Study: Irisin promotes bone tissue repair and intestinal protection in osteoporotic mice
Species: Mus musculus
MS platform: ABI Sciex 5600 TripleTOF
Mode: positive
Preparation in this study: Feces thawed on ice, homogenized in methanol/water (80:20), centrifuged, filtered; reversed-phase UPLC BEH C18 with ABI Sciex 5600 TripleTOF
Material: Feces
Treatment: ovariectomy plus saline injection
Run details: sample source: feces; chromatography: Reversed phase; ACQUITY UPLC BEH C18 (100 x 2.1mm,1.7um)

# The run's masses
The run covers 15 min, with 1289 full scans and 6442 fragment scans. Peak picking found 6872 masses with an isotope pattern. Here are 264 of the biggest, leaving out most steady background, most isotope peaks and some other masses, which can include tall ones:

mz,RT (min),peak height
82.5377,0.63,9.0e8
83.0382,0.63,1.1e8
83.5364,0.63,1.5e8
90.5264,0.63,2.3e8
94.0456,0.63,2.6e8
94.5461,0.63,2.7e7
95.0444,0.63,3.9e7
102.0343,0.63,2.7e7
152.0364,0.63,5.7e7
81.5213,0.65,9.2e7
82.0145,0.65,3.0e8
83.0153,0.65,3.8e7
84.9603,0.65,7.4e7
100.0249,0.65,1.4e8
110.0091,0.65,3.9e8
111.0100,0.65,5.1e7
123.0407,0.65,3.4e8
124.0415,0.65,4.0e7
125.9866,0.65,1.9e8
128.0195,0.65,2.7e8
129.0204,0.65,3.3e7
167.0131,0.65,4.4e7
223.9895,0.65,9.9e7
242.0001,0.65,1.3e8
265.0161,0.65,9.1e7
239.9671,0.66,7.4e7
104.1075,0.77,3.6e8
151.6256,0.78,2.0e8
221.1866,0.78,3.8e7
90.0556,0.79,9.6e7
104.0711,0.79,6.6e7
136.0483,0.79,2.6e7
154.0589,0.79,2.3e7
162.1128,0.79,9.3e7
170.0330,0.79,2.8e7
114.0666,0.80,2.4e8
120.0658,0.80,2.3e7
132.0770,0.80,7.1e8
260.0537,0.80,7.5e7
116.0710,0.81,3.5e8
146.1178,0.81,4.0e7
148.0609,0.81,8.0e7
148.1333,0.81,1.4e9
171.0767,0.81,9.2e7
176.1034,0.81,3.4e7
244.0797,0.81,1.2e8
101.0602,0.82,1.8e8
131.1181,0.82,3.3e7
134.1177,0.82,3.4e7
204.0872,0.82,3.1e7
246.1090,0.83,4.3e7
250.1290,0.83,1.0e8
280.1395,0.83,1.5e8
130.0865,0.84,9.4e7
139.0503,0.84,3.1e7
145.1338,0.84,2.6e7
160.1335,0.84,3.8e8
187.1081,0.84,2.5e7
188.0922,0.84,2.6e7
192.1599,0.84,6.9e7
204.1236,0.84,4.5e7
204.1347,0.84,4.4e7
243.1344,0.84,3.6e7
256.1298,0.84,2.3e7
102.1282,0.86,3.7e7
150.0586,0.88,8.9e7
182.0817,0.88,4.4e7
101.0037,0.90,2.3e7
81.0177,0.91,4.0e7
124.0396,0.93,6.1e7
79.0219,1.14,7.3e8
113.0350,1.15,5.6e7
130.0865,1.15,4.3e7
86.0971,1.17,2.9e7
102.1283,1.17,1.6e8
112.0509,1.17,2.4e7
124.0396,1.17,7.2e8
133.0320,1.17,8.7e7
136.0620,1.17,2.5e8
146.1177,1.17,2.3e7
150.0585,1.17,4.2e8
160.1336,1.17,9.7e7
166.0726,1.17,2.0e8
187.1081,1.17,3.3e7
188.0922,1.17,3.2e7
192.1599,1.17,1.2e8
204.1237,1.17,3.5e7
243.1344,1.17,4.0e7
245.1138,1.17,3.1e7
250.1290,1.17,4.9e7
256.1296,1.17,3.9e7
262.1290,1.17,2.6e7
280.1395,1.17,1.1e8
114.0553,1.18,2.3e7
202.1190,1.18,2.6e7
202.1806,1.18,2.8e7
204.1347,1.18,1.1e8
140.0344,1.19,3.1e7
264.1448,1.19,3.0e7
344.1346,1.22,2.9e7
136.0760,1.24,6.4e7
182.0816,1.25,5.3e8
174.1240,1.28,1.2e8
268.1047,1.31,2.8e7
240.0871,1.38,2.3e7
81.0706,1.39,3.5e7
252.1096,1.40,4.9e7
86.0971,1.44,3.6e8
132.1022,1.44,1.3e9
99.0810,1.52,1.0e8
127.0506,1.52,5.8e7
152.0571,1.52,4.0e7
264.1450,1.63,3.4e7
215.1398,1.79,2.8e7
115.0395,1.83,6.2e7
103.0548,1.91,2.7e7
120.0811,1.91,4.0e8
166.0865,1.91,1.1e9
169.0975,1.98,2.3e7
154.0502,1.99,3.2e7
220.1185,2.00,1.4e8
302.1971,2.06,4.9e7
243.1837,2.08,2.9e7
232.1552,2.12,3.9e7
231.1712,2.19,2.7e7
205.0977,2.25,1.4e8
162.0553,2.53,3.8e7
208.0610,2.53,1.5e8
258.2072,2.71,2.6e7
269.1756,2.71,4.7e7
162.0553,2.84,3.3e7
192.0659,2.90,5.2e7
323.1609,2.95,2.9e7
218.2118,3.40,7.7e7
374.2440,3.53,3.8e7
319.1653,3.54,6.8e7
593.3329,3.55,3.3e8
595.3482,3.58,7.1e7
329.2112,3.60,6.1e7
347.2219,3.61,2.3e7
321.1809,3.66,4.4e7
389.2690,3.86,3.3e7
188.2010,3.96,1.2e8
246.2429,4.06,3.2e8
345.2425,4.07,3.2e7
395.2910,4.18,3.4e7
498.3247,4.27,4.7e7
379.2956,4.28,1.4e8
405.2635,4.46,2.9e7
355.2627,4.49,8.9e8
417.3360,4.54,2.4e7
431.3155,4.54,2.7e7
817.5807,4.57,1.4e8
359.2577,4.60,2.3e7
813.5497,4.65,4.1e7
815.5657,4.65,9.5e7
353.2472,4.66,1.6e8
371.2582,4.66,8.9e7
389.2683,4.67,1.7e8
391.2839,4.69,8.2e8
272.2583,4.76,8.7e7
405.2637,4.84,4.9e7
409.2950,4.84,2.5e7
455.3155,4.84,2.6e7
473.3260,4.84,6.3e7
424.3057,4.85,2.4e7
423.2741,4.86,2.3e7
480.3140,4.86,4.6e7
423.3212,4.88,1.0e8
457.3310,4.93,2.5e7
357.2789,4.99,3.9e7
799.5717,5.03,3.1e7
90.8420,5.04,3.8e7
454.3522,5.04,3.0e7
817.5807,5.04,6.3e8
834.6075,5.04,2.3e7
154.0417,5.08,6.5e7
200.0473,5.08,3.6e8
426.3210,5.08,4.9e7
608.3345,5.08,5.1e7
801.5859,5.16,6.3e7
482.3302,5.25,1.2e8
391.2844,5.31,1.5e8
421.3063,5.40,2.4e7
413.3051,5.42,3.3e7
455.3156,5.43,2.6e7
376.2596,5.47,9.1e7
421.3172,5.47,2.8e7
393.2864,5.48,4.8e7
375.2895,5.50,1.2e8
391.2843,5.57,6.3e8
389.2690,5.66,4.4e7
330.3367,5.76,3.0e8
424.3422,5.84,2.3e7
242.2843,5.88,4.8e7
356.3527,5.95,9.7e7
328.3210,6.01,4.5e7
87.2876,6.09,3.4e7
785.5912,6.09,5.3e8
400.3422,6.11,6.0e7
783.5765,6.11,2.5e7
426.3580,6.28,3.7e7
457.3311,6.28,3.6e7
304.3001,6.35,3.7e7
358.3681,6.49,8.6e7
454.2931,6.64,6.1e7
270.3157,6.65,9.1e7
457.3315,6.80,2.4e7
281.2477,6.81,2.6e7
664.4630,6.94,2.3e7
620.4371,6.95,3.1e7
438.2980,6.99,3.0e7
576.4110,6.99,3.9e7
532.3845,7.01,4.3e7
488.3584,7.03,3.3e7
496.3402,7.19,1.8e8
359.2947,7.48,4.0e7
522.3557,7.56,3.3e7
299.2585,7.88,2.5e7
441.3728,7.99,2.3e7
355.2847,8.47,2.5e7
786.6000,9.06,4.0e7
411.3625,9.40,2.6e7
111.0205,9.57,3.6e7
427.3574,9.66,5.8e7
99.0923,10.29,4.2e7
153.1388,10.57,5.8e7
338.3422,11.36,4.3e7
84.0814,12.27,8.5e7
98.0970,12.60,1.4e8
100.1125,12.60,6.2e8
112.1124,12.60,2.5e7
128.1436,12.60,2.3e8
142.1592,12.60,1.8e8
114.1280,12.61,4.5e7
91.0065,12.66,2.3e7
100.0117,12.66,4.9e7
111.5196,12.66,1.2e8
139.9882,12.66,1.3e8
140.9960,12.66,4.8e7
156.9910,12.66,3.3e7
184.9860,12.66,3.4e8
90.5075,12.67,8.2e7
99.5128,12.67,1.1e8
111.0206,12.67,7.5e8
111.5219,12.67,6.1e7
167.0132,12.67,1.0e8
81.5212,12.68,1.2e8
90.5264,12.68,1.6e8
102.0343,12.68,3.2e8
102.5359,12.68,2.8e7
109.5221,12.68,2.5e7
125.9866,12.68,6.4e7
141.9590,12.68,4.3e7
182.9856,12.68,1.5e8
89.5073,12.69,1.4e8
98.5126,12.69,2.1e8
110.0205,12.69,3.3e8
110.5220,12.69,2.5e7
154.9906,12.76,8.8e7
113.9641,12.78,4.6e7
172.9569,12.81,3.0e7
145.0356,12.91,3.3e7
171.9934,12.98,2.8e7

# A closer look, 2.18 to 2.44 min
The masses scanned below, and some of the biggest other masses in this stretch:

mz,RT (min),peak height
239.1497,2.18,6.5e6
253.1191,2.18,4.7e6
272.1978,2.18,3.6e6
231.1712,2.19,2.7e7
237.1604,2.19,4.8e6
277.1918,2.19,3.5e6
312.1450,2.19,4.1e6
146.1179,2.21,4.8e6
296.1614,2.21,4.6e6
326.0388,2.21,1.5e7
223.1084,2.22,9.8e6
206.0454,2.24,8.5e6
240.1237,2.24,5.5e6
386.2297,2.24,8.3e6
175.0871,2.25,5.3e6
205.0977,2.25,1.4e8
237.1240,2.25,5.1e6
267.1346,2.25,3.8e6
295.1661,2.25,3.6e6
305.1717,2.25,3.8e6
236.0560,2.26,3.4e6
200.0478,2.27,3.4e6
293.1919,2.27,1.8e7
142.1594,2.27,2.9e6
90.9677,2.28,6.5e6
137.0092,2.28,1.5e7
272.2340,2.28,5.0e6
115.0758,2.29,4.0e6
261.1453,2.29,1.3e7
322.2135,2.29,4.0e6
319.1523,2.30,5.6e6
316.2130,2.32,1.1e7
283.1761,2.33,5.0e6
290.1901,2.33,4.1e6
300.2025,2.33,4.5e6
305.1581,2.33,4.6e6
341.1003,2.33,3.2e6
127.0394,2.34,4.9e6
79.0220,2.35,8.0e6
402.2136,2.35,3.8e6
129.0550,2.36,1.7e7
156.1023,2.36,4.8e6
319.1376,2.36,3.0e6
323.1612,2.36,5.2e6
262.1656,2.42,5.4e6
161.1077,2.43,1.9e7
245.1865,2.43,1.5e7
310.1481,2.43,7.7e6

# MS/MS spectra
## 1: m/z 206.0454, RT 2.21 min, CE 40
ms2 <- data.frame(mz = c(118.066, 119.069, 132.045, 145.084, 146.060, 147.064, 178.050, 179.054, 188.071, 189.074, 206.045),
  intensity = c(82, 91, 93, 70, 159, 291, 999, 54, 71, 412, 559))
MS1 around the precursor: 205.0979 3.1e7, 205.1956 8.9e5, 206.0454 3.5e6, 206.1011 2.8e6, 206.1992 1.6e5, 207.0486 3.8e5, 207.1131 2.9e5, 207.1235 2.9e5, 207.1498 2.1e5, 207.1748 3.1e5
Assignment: Ion C10H8NO4+, likely [M+H]+ of C10H7NO4; structure open. Likely class: Quinolines and derivatives.
Candidates for C10H7NO4 [M+H]+, with the chance of each: xanthurenic acid, O=C(O)c1cc(O)c2cccc(O)c2n1 (0.38); 6-hydroxykynurenic acid, O=C(O)c1cc(=O)c2cc(O)ccc2[nH]1 (0.06); (8-hydroxy-4-oxo-1H-quinolin-2-yl) formate, O=COc1cc(=O)c2cccc(O)c2[nH]1 (0.03); none of these (0.53)
Assigned peaks: 118.066 = C8H8N+ (C2O4 lost); 132.045 = C8H6NO+ (C2H2O3 lost); 178.050 = C9H8NO3+ (CO lost); 206.045 = C10H8NO4+ precursor

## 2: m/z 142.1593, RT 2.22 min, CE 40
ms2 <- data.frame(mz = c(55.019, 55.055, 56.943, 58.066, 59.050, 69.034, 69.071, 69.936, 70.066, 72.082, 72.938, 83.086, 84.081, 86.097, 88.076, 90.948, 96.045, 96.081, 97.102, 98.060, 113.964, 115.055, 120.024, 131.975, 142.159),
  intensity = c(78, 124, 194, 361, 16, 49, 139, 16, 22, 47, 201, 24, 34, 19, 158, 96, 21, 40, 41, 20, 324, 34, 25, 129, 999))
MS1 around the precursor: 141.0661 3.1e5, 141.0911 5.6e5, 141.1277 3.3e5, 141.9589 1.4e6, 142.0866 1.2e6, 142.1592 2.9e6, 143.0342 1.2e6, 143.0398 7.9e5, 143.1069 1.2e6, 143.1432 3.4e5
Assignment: The ion is C9H20N+. The spectrum may be mixed.

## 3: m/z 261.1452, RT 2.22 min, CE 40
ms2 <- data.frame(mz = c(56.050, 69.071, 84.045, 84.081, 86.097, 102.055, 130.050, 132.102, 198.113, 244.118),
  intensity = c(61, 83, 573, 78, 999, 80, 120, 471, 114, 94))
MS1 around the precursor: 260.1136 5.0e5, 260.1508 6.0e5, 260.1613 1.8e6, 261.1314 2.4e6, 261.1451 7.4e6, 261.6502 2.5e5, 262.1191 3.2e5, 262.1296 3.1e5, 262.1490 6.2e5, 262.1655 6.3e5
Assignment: Putatively gamma-Glutamylleucine (C11H20N2O5, [M+H]+): CC(C)CC(NC(=O)CCC(N)C(=O)O)C(=O)O A positional isomer or stereoisomer could give the same spectrum. Compound class: Organic acids and derivatives / Carboxylic acids and derivatives.
Assigned peaks: 56.050 = C3H6N+; 84.045 = C4H6NO+; 86.097 = C5H12N+; 102.055 = C4H8NO2+; 130.050 = C5H8NO3+; 132.102 = C6H14NO2+; 198.113 = C10H16NO3+ (CH5NO2 lost); 244.118 = C11H18NO5+ (NH3 lost)

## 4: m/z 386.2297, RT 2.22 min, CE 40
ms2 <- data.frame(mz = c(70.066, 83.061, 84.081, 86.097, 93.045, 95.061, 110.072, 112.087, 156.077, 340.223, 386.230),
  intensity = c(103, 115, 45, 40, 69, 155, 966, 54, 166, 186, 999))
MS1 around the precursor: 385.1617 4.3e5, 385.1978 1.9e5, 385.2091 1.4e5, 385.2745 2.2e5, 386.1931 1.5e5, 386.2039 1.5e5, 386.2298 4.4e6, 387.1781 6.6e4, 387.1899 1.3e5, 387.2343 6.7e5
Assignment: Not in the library, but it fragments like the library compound (CCCCCC(C)NC(Cc1cnc[nH]1)C(=O)O) offset by +132.0423 = +C5H8O4. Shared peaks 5, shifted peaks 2. Ion C18H32N3O6+, neutral C18H31N3O6. The link is tentative.
Assigned peaks: 83.061 = C4H7N2+; 93.045 = C5H5N2+; 95.061 = C5H7N2+; 110.072 = C5H8N3+; 112.087 = C5H10N3+; 156.077 = C6H10N3O2+; 386.230 = C18H32N3O6+ precursor

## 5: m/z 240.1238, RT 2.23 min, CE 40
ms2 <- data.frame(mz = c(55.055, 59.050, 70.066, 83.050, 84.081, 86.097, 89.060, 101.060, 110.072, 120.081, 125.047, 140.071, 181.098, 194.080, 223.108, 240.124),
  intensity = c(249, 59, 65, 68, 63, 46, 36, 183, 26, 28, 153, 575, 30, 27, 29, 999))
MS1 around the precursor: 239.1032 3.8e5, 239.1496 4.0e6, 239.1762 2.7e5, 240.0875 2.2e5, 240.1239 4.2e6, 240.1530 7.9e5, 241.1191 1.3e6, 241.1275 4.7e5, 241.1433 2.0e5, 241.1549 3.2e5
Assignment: The ion is C12H18NO4+.
Candidates for C12H17NO4 [M+H]+, with the chance of each: CCc1c(O)c(=O)ccn1CCCCC(=O)O (in silico) (0.17); none of these (0.83)
Assigned peaks: 55.055 = C4H7+; 59.050 = C3H7O+; 70.066 = C4H8N+; 83.050 = C5H7O+; 84.081 = C5H10N+; 86.097 = C5H12N+; 89.060 = C4H9O2+; 101.060 = C5H9O2+; 120.081 = C8H10N+; 125.047 = C6H7NO2+•; 140.071 = C7H10NO2+; 240.124 = C12H18NO4+ precursor

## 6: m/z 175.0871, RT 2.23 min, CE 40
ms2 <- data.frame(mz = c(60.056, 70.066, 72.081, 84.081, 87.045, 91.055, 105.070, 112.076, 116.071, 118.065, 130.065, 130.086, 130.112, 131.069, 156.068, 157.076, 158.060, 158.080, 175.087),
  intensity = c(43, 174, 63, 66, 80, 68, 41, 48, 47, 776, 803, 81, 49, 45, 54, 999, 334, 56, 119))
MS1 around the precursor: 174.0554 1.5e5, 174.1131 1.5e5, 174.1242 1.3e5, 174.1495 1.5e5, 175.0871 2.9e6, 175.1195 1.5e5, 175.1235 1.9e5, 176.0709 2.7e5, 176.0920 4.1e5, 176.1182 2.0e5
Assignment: [M+H]+ of C10H10N2O; best candidate, uncertain: 2-amino-1-(1H-indol-3-yl)ethanone, NCC(=O)c1c[nH]c2ccccc12.
Candidates for C10H10N2O [M+H]+, with the chance of each: 2-amino-1-(1H-indol-3-yl)ethanone, NCC(=O)c1c[nH]c2ccccc12 (0.65); none of these (0.35)
Assigned peaks: 70.066 = C4H8N+; 91.055 = C7H7+ (C3H4N2O lost); 105.070 = C8H9+ (C2H2N2O lost); 118.065 = C8H8N+ (C2H3NO lost); 130.065 = C9H8N+ (CH3NO lost); 157.076 = C10H9N2+ (H2O lost); 158.060 = C10H8NO+ (NH3 lost); 175.087 = C10H11N2O+ precursor

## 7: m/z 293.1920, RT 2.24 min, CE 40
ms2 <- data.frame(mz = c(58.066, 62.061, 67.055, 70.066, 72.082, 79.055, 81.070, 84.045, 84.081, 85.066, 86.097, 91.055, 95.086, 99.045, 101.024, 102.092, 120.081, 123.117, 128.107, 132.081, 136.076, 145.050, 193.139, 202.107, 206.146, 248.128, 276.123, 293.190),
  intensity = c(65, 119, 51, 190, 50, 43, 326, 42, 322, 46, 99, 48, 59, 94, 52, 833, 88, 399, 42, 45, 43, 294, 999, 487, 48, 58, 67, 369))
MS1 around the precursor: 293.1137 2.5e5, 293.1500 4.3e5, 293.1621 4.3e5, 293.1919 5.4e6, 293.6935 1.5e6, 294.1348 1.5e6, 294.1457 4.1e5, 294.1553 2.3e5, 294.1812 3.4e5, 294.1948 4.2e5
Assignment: Reads as multiply charged ion. This ion alone may not settle the call.

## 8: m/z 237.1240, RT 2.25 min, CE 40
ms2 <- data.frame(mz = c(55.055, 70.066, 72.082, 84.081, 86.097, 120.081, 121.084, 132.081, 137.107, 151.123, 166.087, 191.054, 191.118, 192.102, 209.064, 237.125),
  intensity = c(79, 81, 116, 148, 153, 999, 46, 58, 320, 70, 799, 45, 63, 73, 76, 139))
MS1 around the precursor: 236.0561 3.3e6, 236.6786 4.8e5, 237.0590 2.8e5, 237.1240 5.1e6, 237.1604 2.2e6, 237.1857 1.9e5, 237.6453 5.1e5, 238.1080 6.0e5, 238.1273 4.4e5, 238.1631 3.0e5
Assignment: Ion C12H17N2O3+, likely [M+H]+ of C12H16N2O3; structure open. Likely class: Carboxylic acids and derivatives.
Candidates for C12H16N2O3 [M+H]+, with the chance of each: Ala-phe, CC(N)C(=O)NC(Cc1ccccc1)C(=O)O (0.26); beta-Ala-Phe, NCCC(=O)NC(Cc1ccccc1)C(=O)O (0.05); 2-[[2-(methylamino)acetyl]amino]-3-phenylpropanoic acid, CNCC(=O)NC(Cc1ccccc1)C(=O)O (in silico) (0.03); none of these (0.66)
Assigned peaks: 55.055 = C4H7+; 70.066 = C4H8N+; 72.082 = C4H10N+; 84.081 = C5H10N+; 86.097 = C5H12N+; 120.081 = C8H10N+; 132.081 = C9H10N+; 137.107 = C8H13N2+; 151.123 = C9H15N2+ (C3H2O3 lost); 166.087 = C9H12NO2+ (C3H5NO lost); 191.118 = C11H15N2O+ (CH2O2 lost); 192.102 = C11H14NO2+ (CH3NO lost); 237.125 = C12H17N2O3+ precursor

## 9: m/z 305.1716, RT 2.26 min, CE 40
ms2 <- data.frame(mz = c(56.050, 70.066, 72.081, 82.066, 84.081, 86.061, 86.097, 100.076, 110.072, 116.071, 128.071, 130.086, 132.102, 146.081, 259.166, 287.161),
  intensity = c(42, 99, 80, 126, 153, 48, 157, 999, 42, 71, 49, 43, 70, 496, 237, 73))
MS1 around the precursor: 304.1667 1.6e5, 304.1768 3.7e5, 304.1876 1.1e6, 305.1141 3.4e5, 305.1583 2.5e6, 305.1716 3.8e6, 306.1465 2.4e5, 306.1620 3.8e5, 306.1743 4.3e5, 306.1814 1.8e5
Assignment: Ion C13H25N2O6+, likely [M+H]+ of C13H24N2O6; structure open. Likely class: Carboxylic acids and derivatives.
Candidates for C13H24N2O6 [M+H]+, with the chance of each: CCC(C)C(NC(=O)C(NC(C)C(=O)O)C(C)O)C(=O)O (in silico) (0.05); CCC(C)C(NC(=O)C(C)NC(C(=O)O)C(C)O)C(=O)O (in silico) (0.05); none of these (0.90)
Assigned peaks: 56.050 = C3H6N+; 70.066 = C4H8N+; 72.081 = C4H10N+; 82.066 = C5H8N+; 84.081 = C5H10N+; 86.061 = C4H8NO+; 86.097 = C5H12N+; 100.076 = C5H10NO+; 116.071 = C5H10NO2+; 128.071 = C6H10NO2+; 130.086 = C6H12NO2+; 132.102 = C6H14NO2+; 146.081 = C6H12NO3+; 259.166 = C12H23N2O4+ (CH2O2 lost); 287.161 = C13H23N2O5+ (H2O lost)

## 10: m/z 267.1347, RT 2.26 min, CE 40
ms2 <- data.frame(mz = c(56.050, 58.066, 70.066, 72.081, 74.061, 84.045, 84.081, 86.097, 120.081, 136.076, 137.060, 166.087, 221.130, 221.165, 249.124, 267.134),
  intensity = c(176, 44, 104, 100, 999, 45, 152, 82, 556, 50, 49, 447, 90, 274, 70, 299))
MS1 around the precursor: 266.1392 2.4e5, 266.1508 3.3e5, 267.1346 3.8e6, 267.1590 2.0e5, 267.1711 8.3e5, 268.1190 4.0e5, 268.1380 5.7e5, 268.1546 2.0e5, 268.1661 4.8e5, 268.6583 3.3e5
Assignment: Tentative: H-Thr-Phe-OH (C13H18N2O4, [M+H]+), CC(O)C(N)C(=O)NC(Cc1ccccc1)C(=O)O, or a close isomer.
Assigned peaks: 56.050 = C3H6N+; 58.066 = C3H8N+; 70.066 = C4H8N+; 72.081 = C4H10N+; 74.061 = C3H8NO+; 84.045 = C4H6NO+; 84.081 = C5H10N+; 86.097 = C5H12N+; 120.081 = C8H10N+; 136.076 = C8H10NO+; 137.060 = C8H9O2+; 166.087 = C9H12NO2+; 249.124 = C13H17N2O3+ (H2O lost); 267.134 = C13H19N2O4+ precursor

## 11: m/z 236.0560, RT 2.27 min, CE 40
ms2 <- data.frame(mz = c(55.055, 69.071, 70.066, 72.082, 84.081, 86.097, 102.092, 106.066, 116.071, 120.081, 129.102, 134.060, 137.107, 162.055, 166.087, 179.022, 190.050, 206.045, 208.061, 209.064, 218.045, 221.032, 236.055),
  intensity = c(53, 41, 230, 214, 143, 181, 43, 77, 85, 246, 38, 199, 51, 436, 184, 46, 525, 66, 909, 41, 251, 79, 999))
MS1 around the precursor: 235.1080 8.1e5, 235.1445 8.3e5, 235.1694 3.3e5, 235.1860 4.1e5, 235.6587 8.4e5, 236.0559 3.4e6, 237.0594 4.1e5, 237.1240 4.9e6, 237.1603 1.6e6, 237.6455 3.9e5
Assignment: Ion C11H10NO5+, likely [M+H]+ of C11H9NO5; structure open.
Assigned peaks: 106.066 = C7H8N+; 120.081 = C8H10N+; 134.060 = C8H8NO+; 162.055 = C9H8NO2+ (C2H2O3 lost); 190.050 = C10H8NO3+ (CH2O2 lost); 208.061 = C10H10NO4+ (CO lost); 218.045 = C11H8NO4+ (H2O lost); 236.055 = C11H10NO5+ precursor

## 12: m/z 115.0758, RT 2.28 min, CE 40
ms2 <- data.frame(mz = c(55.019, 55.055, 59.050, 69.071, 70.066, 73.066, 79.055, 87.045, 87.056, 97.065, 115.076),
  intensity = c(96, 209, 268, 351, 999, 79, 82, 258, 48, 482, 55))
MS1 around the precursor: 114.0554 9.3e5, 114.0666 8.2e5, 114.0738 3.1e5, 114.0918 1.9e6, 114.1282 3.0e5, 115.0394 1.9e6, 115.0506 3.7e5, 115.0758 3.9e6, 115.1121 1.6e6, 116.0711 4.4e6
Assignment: Losses from the precursor: H2O to 97.065, CH2O2 to 69.071. Fragments with one fitting formula: 97.065 C6H9O+, 87.045 C4H7O2+, 73.066 C4H9O+, 70.066 C4H8N+, 69.071 C5H9+, 59.050 C3H7O+, 55.055 C4H7+, 55.019 C3H3O+. No formula scored well. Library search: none. The spectrum may be mixed.

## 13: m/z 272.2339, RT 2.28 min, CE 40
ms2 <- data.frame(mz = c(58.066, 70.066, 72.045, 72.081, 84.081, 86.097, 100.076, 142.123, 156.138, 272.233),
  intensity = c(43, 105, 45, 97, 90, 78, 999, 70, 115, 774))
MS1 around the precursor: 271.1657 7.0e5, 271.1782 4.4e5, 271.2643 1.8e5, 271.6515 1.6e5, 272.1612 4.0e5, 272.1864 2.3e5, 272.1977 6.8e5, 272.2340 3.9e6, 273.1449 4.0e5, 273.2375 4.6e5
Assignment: Ion C14H30N3O2+, likely [M+H]+ of C14H29N3O2; structure open.
Assigned peaks: 58.066 = C3H8N+; 70.066 = C4H8N+; 72.045 = C3H6NO+; 72.081 = C4H10N+; 84.081 = C5H10N+; 86.097 = C5H12N+; 100.076 = C5H10NO+; 142.123 = C8H16NO+; 156.138 = C9H18NO+; 272.233 = C14H30N3O2+ precursor

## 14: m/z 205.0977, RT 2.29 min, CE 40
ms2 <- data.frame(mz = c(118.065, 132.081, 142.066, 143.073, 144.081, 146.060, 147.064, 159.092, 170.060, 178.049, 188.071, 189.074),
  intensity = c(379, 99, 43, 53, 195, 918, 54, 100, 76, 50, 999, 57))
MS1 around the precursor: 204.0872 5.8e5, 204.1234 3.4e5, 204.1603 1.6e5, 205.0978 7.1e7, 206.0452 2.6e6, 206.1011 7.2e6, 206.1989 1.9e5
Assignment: Putatively Tryptophan (C11H12N2O2, [M+H]+): NC(Cc1c[nH]c2ccccc12)C(=O)O.
Assigned peaks: 118.065 = C8H8N+ from *c1c[nH]c2ccccc12; 132.081 = C9H10N+ from *Cc1c[nH]c2ccccc12; 142.066 = C10H8N+ (CH5NO2 lost); 144.081 = C10H10N+ (CH3NO2 lost); 146.060 = C9H8NO+ (C2H5NO lost); 159.092 = C10H11N2+ tryptophan immonium; 170.060 = C11H8NO+ (H2O + NH3 lost); 188.071 = C11H10NO2+ (NH3 lost)

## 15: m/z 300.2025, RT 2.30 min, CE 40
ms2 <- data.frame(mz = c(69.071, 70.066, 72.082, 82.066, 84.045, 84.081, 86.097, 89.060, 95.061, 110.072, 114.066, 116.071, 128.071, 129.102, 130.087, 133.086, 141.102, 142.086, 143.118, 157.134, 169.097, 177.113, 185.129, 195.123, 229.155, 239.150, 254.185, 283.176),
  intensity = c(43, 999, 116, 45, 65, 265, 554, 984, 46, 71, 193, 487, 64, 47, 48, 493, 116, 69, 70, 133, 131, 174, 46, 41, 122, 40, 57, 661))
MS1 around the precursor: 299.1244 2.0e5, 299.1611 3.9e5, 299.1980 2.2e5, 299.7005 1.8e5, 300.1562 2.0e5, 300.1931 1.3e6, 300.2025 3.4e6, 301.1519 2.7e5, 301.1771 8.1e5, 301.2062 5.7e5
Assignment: The ion is C12H30NO7+. Likely class: Organooxygen compounds.
Assigned peaks: 69.071 = C5H9+; 89.060 = C4H9O2+; 133.086 = C6H13O3+; 195.123 = C8H19O5+; 239.150 = C10H23O6+ (C2H7NO lost); 283.176 = C12H27O7+ (NH3 lost)

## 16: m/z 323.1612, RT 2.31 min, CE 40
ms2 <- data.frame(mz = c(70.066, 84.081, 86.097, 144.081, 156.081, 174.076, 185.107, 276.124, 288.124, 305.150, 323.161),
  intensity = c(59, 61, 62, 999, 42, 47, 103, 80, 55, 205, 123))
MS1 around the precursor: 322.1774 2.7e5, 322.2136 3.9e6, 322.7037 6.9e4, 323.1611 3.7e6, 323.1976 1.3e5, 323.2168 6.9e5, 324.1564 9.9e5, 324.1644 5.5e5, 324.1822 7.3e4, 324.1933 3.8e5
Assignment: Ion C16H23N2O5+, likely [M+H]+ of C16H22N2O5; structure open.
Candidates for C16H22N2O5 [M+H]+, with the chance of each: OCC1OC(O)C(NCCc2c[nH]c3ccccc23)C(O)C1O (in silico) (0.07); NCCc1cn(C2OC(CO)C(O)C(O)C2O)c2ccccc12 (0.06); OCC1OC(NCCc2c[nH]c3ccccc23)C(O)C(O)C1O (in silico) (0.03); none of these (0.84)
Assigned peaks: 70.066 = C4H8N+; 84.081 = C5H10N+; 86.097 = C5H12N+; 144.081 = C10H10N+; 156.081 = C11H10N+; 174.076 = C7H12NO4+; 185.107 = C12H13N2+; 276.124 = C15H18NO4+ (CH5NO lost); 288.124 = C16H18NO4+ (H2O + NH3 lost); 305.150 = C16H21N2O4+ (H2O lost); 323.161 = C16H23N2O5+ precursor

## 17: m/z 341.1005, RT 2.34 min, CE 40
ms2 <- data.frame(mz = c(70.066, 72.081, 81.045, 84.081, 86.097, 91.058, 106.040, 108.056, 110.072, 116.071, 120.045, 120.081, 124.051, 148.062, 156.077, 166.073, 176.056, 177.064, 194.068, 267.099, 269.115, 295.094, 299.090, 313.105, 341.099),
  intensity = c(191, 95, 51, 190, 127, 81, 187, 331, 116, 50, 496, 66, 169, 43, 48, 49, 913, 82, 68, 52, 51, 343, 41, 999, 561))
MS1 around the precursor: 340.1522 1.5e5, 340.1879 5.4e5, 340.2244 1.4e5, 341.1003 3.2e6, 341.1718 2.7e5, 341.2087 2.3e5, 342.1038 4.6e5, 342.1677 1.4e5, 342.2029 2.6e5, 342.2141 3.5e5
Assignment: Ion C15H13N6O4+, likely [M+H]+ of C15H12N6O4; structure open.
Candidates for C15H12N6O4 [M+H]+, with the chance of each: Nc1nc2ncc(CN(C=O)c3ccc(C(=O)O)cc3)nc2c(=O)[nH]1 (0.44); Nc1nc2ncc(CNc3ccc(C(=O)C(=O)O)cc3)nc2c(=O)[nH]1 (0.12); Nc1nc2ncc(CNc3ccc(C(=O)OC=O)cc3)nc2c(=O)[nH]1 (in silico) (0.03); none of these (0.41)
Assigned peaks: 81.045 = C4H5N2+; 106.040 = C5H4N3+; 108.056 = C5H6N3+; 110.072 = C5H8N3+; 120.045 = C7H6NO+; 124.051 = C5H6N3O+; 166.073 = C6H8N5O+; 176.056 = C7H6N5O+; 194.068 = C7H8N5O2+; 267.099 = C13H11N6O+ (C2H2O3 lost); 269.115 = C13H13N6O+ (C2O3 lost); 295.094 = C14H11N6O2+ (CH2O2 lost); 299.090 = C13H11N6O3+ (C2H2O lost); 313.105 = C14H13N6O3+ (CO lost); 341.099 = C15H13N6O4+ precursor

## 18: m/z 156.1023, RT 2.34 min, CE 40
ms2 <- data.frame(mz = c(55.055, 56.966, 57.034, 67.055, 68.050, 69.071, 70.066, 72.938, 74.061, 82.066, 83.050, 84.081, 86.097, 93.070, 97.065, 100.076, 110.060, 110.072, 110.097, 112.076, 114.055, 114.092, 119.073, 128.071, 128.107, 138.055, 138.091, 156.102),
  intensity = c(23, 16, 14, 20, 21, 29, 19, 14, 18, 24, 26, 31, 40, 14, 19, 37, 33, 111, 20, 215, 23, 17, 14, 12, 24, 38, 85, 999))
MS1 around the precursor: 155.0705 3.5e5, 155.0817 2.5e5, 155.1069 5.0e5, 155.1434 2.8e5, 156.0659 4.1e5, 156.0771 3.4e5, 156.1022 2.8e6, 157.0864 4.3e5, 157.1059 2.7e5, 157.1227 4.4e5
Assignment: The ion is C8H14NO2+. This scan alone may not settle the call.
Assigned peaks: 55.055 = C4H7+; 57.034 = C3H5O+ (C5H9NO lost); 67.055 = C5H7+ (C3H7NO2 lost); 68.050 = C4H6N+ (C4H8O2 lost); 69.071 = C5H9+ (C3H5NO2 lost); 70.066 = C4H8N+ (C4H6O2 lost); 74.061 = C3H8NO+ (C5H6O lost); 82.066 = C5H8N+ (C3H6O2 lost); 83.050 = C5H7O+ (C3H7NO lost); 84.081 = C5H10N+ (C3H4O2 lost); 86.097 = C5H12N+ (C3H2O2 lost); 93.070 = C7H9+ (CH5NO2 lost); 97.065 = C6H9O+ (C2H5NO lost); 100.076 = C5H10NO+ (C3H4O lost); 110.060 = C6H8NO+ (C2H6O lost); 110.097 = C7H12N+ (CH2O2 lost); 112.076 = C6H10NO+ (C2H4O lost); 114.055 = C5H8NO2+ (C3H6 lost); 114.092 = C6H12NO+ (C2H2O lost); 128.071 = C6H10NO2+ (C2H4 lost); 128.107 = C7H14NO+ (CO lost); 138.091 = C8H12NO+ (H2O lost); 156.102 = C8H14NO2+ precursor

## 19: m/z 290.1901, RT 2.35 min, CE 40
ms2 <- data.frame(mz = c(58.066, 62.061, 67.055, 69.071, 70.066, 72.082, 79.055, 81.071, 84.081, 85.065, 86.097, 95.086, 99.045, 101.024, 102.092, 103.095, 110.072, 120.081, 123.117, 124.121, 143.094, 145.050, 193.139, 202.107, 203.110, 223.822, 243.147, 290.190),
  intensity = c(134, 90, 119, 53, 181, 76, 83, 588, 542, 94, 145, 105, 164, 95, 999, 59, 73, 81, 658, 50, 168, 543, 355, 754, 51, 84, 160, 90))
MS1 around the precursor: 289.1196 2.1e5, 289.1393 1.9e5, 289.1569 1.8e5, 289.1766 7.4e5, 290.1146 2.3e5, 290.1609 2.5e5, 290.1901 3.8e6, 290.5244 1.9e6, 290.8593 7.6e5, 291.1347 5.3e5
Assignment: Fragments with one fitting formula: 123.117 C9H15+, 120.081 C8H10N+, 102.092 C5H12NO+, 99.045 C5H7O2+, 95.086 C7H11+, 86.097 C5H12N+, 85.065 C5H9O+, 84.081 C5H10N+, 81.071 C6H9+, 79.055 C6H7+, 72.082 C4H10N+, 70.066 C4H8N+, 69.071 C5H9+, 67.055 C5H7+, 62.061 C2H8NO+, 58.066 C3H8N+. No formula scored well. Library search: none.

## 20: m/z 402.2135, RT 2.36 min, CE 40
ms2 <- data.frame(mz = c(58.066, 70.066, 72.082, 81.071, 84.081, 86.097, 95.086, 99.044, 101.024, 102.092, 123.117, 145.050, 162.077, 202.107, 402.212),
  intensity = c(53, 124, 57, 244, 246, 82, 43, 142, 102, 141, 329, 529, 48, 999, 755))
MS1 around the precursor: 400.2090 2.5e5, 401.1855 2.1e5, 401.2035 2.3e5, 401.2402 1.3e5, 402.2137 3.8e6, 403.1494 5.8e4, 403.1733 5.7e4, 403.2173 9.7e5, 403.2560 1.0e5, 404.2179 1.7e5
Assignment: Ion C19H32NO8+, likely [M+H]+ of C19H31NO8; structure open.
Candidates for C19H31NO8 [M+H]+, with the chance of each: CC1(C)CC(OC(=O)CCC(=O)O)CC(C)(C)N1CCOC(=O)CCC(=O)O (in silico) (0.21); none of these (0.79)
Assigned peaks: 58.066 = C3H8N+; 70.066 = C4H8N+; 72.082 = C4H10N+; 81.071 = C6H9+; 84.081 = C5H10N+; 86.097 = C5H12N+; 95.086 = C7H11+; 99.044 = C5H7O2+; 101.024 = C4H5O3+; 102.092 = C5H12NO+; 123.117 = C9H15+; 145.050 = C6H9O4+; 162.077 = C6H12NO4+; 202.107 = C9H16NO4+; 402.212 = C19H32NO8+ precursor

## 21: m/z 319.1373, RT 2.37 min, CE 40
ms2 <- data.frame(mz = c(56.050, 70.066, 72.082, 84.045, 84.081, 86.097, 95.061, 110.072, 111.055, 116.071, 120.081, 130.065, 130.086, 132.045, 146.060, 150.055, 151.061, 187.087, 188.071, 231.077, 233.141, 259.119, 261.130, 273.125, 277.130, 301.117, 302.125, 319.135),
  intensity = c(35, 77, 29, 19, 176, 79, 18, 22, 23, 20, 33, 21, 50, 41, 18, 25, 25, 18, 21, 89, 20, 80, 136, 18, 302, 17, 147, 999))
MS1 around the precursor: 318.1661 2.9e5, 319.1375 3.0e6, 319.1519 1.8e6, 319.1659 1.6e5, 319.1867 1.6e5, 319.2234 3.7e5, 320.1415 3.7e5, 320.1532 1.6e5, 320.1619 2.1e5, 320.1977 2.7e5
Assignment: Fragments with one fitting formula: 130.065 C9H8N+, 120.081 C8H10N+, 116.071 C5H10NO2+, 111.055 C5H7N2O+, 95.061 C5H7N2+, 86.097 C5H12N+, 84.081 C5H10N+, 84.045 C4H6NO+, 72.082 C4H10N+, 70.066 C4H8N+, 56.050 C3H6N+. No formula scored well. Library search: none.

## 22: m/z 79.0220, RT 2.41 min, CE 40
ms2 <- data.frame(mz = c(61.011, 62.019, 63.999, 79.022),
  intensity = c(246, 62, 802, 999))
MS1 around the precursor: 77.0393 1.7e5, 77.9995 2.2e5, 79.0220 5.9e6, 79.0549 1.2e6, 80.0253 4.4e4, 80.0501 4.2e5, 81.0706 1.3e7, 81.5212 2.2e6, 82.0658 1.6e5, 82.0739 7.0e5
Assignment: Tentative composition C2H7OS+.
Candidates for C2H6OS [M+H]+, with the chance of each: Dimethyl sulfoxide, C[S+](C)[O-] (0.27); 2-Mercaptoethanol, OCCS (0.04); none of these (0.69)
Assigned peaks: 61.011 = C2H5S+ (H2O lost); 79.022 = C2H7OS+ precursor

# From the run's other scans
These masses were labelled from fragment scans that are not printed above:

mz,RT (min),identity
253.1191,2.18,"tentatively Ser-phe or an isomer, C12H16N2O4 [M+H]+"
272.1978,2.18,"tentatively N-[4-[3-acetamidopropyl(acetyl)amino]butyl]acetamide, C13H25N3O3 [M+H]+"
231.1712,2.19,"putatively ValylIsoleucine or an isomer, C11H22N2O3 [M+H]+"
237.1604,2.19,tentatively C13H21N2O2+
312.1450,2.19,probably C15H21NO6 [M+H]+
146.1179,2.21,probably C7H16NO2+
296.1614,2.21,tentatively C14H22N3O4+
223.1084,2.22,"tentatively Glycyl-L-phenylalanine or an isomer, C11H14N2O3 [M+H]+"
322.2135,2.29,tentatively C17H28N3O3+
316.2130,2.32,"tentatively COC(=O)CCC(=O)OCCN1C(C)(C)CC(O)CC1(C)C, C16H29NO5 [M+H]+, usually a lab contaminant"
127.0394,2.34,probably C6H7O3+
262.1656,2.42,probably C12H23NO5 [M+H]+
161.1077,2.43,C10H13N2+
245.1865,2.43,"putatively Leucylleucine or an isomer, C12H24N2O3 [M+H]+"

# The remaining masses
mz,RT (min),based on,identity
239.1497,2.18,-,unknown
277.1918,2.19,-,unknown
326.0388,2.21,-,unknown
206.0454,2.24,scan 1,probably C10H7NO4 [M+H]+
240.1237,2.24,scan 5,C12H18NO4+
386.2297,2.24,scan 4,C18H32N3O6+
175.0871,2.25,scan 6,"tentatively 2-amino-1-(1H-indol-3-yl)ethanone, C10H10N2O [M+H]+"
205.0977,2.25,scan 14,"putatively Tryptophan, C11H12N2O2 [M+H]+"
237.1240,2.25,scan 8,probably C12H16N2O3 [M+H]+
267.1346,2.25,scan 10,"tentatively H-Thr-Phe-OH or an isomer, C13H18N2O4 [M+H]+"
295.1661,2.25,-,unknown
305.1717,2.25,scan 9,probably C13H24N2O6 [M+H]+
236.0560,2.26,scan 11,probably C11H9NO5 [M+H]+
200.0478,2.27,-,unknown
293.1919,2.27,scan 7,probably a multiply charged ion
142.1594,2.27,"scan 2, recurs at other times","probably C9H20N+ (the spectrum may be mixed) (perhaps background, or a peak's tail)"
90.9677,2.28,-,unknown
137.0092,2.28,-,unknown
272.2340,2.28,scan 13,probably C14H29N3O2 [M+H]+
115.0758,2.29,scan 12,unknown
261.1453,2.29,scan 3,"putatively gamma-Glutamylleucine or an isomer, C11H20N2O5 [M+H]+"
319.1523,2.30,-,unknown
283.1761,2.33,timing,probably [M+H]+ of the molecule that gives 300.2025 (C12H26O7)
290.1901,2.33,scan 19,unknown
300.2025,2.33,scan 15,"C12H30NO7+, which with 283.1761 and 305.1581 fits [M+NH4]+ of C12H26O7"
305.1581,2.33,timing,probably [M+Na]+ of the molecule that gives 300.2025 (C12H26O7)
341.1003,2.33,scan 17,probably C15H12N6O4 [M+H]+
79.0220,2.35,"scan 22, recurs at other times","tentatively C2H7OS+ (perhaps background, or a peak's tail)"
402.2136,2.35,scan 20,probably C19H31NO8 [M+H]+
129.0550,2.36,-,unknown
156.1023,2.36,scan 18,probably C8H14NO2+
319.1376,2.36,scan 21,unknown
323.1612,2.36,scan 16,probably C16H22N2O5 [M+H]+
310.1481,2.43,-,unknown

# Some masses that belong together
- At 2.33 min, 3 masses probably come from one molecule, C12H26O7: 300.2025 [M+NH4]+, 283.1761 [M+H]+ and 305.1581 [M+Na]+.